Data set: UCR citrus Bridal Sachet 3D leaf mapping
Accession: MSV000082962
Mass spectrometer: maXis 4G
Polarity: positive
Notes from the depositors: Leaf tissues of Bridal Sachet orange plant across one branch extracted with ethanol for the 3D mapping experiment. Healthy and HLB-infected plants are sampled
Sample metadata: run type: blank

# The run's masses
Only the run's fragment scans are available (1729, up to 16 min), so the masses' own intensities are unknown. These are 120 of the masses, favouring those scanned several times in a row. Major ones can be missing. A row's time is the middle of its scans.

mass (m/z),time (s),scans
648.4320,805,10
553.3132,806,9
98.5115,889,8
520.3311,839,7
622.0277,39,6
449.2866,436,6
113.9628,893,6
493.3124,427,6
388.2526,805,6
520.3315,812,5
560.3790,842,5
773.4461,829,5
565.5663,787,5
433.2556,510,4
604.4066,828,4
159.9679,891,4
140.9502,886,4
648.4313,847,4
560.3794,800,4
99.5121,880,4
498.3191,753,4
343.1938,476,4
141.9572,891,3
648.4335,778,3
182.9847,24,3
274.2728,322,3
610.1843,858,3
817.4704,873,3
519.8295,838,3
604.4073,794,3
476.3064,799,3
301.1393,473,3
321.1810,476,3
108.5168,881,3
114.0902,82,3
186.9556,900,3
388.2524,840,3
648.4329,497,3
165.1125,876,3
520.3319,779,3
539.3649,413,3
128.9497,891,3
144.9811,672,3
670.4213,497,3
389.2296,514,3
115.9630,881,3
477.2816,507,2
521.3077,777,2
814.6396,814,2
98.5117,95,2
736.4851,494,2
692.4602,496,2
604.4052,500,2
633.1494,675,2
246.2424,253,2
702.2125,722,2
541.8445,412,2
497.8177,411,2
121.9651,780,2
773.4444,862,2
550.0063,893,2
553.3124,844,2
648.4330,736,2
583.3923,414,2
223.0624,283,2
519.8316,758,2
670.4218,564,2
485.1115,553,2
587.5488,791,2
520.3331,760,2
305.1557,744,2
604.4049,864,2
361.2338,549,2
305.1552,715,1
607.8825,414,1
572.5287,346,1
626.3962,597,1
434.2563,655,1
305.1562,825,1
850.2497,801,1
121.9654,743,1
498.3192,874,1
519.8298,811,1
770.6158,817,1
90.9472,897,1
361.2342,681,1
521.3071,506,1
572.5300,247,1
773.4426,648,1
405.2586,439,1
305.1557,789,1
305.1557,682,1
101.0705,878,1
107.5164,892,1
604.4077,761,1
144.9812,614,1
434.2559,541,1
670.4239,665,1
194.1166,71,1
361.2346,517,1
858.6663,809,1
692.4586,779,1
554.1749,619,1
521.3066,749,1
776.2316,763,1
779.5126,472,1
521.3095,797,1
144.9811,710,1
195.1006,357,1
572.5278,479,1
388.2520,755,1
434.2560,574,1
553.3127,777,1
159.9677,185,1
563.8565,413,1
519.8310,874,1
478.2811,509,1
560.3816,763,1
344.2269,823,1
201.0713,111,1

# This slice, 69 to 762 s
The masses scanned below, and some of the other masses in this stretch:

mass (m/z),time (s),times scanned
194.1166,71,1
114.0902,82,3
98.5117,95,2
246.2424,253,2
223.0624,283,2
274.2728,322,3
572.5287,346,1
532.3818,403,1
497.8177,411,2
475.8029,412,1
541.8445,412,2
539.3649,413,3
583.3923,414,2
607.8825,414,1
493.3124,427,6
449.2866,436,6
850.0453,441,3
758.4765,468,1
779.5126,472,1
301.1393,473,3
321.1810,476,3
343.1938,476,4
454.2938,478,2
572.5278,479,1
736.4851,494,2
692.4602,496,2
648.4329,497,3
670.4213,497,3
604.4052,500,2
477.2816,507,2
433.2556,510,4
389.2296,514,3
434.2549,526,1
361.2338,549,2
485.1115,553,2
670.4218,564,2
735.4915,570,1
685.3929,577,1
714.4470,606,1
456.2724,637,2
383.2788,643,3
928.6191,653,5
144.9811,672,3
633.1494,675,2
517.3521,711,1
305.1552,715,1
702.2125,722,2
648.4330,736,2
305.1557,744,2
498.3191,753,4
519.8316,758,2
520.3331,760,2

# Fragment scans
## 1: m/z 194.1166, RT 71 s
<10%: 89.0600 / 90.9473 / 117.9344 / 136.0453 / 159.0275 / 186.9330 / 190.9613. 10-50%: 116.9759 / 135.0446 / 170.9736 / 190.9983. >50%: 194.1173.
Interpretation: Tentative composition C11H16NO2+. The call may need more than this one scan.

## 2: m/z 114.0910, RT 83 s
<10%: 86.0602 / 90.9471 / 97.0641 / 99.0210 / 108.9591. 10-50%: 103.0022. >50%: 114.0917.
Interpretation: Likely formula C6H11NO ([M+H]+, ion C6H12NO+).

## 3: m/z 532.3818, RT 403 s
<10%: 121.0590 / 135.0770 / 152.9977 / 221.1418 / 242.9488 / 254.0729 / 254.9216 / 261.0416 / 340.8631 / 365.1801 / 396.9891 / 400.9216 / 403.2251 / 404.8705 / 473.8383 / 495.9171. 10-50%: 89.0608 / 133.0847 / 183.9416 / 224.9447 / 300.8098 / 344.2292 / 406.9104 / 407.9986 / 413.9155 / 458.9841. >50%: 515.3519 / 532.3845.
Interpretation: The ion is C28H54NO8+. A better scan would help confirm this.

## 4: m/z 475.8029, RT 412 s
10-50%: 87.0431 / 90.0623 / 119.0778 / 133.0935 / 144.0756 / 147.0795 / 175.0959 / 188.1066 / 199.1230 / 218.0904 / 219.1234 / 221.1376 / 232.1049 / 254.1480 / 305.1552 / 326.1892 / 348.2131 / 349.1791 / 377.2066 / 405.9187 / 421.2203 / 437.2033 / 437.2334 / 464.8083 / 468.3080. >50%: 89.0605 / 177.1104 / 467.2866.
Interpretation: Low-mass fragments fit 89.0605 C4H9O2+, 87.0431 C4H7O2+. Often a marker: 89.0605 (polyethylene glycol unit); isomers are possible.

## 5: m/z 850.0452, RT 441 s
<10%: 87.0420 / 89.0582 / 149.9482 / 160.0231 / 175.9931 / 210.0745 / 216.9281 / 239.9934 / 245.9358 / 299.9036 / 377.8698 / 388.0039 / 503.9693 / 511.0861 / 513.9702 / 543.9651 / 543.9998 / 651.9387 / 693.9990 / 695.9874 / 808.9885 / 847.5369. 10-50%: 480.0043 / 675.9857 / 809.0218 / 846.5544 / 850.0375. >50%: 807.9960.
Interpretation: Precursor loses C3H6 to 807.9960. Low-mass fragments fit 89.0582 C4H9O2+.

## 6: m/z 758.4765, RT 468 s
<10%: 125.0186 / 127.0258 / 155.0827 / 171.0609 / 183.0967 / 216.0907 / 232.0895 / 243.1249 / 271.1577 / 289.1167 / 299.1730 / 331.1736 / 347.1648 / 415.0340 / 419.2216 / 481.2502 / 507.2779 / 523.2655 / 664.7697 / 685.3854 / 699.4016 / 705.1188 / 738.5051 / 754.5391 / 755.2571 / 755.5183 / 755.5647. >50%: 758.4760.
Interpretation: Precursor loses C3H9N to 699.4016.

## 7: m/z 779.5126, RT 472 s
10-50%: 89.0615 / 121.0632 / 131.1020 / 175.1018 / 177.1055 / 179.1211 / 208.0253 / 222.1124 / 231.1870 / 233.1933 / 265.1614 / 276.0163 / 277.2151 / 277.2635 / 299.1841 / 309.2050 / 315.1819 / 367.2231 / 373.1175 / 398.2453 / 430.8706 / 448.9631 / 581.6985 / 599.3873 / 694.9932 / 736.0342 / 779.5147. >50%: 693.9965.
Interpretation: Tentative composition C40H75O14+. This ion alone may not settle the call. Some main peaks are unassigned, so the spectrum may be mixed.

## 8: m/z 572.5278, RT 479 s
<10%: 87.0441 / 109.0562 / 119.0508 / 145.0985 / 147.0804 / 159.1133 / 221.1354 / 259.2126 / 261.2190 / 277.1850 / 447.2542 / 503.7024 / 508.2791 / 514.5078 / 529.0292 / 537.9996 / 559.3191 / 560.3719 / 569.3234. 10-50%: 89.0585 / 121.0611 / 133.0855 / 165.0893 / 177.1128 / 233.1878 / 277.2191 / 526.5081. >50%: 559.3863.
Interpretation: Low-mass fragments fit 89.0585 C4H9O2+, 87.0441 C4H7O2+. Often a marker: 89.0585 (polyethylene glycol unit); isomers are possible.

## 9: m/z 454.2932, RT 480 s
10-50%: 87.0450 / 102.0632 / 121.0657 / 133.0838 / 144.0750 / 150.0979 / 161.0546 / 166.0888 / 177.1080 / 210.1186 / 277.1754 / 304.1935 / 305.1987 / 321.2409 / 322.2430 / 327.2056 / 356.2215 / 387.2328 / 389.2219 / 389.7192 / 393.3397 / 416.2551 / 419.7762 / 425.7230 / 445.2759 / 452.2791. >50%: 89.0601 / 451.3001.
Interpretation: Low-mass fragments fit 144.0750 C5H10N3O2+, 89.0601 C4H9O2+, 87.0450 C4H7O2+. Often a marker: 89.0601 (polyethylene glycol unit); isomers are possible.

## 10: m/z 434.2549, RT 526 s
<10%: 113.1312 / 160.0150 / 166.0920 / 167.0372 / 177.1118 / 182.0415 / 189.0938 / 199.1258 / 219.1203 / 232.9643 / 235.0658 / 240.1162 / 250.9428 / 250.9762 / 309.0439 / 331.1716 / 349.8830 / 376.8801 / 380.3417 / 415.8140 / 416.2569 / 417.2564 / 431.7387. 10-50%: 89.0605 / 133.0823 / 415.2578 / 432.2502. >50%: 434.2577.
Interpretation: Low-mass fragments fit 113.1312 C8H17+, 89.0605 C4H9O2+. Often a marker: 89.0605 (polyethylene glycol unit); isomers are possible.

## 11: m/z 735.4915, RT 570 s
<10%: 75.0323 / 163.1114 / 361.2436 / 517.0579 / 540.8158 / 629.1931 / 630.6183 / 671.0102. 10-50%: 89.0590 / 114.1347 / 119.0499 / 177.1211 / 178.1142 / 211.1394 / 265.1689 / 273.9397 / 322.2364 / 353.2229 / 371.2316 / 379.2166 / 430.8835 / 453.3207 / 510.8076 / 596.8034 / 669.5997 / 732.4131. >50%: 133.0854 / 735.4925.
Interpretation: Tentative composition C38H71O13+. This ion alone may not settle the call.

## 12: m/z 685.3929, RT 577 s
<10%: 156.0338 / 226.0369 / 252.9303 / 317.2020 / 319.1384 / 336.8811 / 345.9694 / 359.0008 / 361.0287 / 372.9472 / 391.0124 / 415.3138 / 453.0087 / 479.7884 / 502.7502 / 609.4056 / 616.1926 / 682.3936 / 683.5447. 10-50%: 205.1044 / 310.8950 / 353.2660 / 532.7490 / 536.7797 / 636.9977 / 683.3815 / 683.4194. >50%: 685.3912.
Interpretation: The ion is C34H62KO11+. This ion alone may not settle the call.

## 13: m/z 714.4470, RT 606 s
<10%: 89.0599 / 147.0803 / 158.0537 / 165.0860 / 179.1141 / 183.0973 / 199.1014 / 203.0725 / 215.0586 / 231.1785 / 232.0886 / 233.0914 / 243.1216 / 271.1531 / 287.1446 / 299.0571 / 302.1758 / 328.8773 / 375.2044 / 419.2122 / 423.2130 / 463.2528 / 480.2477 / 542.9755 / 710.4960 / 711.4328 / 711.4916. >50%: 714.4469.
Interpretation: Low-mass fragments fit 89.0599 C4H9O2+. Often a marker: 89.0599 (polyethylene glycol unit); isomers are possible.

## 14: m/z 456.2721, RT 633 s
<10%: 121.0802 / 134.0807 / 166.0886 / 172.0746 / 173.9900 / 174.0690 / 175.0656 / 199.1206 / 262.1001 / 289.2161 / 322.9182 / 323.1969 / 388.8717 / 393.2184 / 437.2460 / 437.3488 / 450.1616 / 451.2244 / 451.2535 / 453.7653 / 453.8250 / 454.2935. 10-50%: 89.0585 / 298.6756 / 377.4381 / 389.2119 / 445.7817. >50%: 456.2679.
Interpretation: Low-mass fragments fit 134.0807 C5H12NO3+, 89.0585 C4H9O2+. Often a marker: 89.0585 (polyethylene glycol unit); isomers are possible.

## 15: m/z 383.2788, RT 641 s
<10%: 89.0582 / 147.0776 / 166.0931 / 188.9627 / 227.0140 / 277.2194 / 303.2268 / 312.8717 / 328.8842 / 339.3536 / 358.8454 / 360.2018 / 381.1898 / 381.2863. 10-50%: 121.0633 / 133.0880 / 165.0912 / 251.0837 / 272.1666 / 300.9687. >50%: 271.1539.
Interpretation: Likely formula C22H38O5 ([M+H]+, ion C22H39O5+).
Assigned peaks:
- 121.0633 C8H9O+
- 271.1539 C14H23O5+ (C8H16 lost)

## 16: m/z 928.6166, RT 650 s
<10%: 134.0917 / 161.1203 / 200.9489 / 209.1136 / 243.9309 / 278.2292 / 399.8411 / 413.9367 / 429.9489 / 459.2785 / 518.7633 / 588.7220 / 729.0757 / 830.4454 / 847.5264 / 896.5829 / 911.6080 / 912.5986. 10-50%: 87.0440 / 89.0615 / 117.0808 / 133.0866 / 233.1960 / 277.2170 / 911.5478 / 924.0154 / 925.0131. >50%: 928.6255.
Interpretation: Precursor loses CH4O to 896.5829. Low-mass fragments fit 87.0440 C4H7O2+.

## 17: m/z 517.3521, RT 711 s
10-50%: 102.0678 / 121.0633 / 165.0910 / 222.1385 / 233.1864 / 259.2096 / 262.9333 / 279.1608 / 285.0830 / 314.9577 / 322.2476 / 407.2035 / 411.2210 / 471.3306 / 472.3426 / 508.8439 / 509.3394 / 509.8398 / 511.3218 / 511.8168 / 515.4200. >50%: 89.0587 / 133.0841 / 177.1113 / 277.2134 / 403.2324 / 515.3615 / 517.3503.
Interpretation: Tentative composition C28H51O8+. What was isolated is the M+2 isotope of that ion.

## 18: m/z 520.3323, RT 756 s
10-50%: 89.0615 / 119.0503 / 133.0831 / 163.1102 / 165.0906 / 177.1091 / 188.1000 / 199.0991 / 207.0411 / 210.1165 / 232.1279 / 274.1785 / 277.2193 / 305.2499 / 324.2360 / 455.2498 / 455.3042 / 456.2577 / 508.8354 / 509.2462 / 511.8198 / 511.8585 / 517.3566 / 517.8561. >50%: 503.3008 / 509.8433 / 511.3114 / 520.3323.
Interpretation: Tentative composition C22H50NO12+. A better scan would help confirm this. Some main peaks are unassigned, so the spectrum may be mixed.

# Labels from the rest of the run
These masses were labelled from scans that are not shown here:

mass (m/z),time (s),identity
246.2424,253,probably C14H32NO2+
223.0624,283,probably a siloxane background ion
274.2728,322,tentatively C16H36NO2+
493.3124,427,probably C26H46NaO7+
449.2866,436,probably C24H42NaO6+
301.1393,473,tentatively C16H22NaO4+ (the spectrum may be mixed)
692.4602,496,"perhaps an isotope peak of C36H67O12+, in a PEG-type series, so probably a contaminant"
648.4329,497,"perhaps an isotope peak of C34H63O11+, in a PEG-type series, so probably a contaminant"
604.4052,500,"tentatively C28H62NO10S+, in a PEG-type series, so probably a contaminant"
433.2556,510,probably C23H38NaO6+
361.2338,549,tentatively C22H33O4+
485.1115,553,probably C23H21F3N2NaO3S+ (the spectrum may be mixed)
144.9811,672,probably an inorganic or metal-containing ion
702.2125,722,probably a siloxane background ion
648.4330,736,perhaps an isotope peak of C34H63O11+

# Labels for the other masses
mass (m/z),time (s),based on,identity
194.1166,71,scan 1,tentatively C11H16NO2+
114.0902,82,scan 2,probably C6H11NO [M+H]+
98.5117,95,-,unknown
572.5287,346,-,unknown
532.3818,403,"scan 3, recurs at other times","probably C28H54NO8+ (perhaps background, or a peak's tail)"
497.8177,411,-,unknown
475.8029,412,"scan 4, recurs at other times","unknown (perhaps background, or a peak's tail)"
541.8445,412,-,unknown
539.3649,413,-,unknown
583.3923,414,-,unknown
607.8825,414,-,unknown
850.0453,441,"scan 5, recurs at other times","unknown (perhaps background, or a peak's tail)"
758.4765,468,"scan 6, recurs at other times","unknown (perhaps background, or a peak's tail)"
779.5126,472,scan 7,tentatively C40H75O14+ (the spectrum may be mixed)
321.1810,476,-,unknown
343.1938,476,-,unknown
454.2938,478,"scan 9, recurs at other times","unknown (perhaps background, or a peak's tail)"
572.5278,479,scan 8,unknown
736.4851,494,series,"probably a PEG-type polymer or detergent, one of a series 44.026 Da apart in neutral mass"
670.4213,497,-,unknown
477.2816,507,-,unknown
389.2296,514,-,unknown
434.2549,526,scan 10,unknown
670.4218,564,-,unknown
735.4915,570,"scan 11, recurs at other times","tentatively C38H71O13+ (perhaps background, or a peak's tail)"
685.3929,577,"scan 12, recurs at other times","probably C34H62KO11+ (perhaps background, or a peak's tail)"
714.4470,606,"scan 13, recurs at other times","unknown (perhaps background, or a peak's tail)"
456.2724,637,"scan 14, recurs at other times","unknown (perhaps background, or a peak's tail)"
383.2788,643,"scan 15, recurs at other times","probably C22H38O5 [M+H]+ (perhaps background, or a peak's tail)"
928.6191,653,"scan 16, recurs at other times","unknown (perhaps background, or a peak's tail)"
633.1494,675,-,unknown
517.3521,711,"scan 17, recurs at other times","perhaps an isotope peak of C28H51O8+ (perhaps background, or a peak's tail)"
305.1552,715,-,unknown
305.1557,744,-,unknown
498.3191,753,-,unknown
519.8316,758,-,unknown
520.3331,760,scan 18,tentatively C22H50NO12+ (the spectrum may be mixed)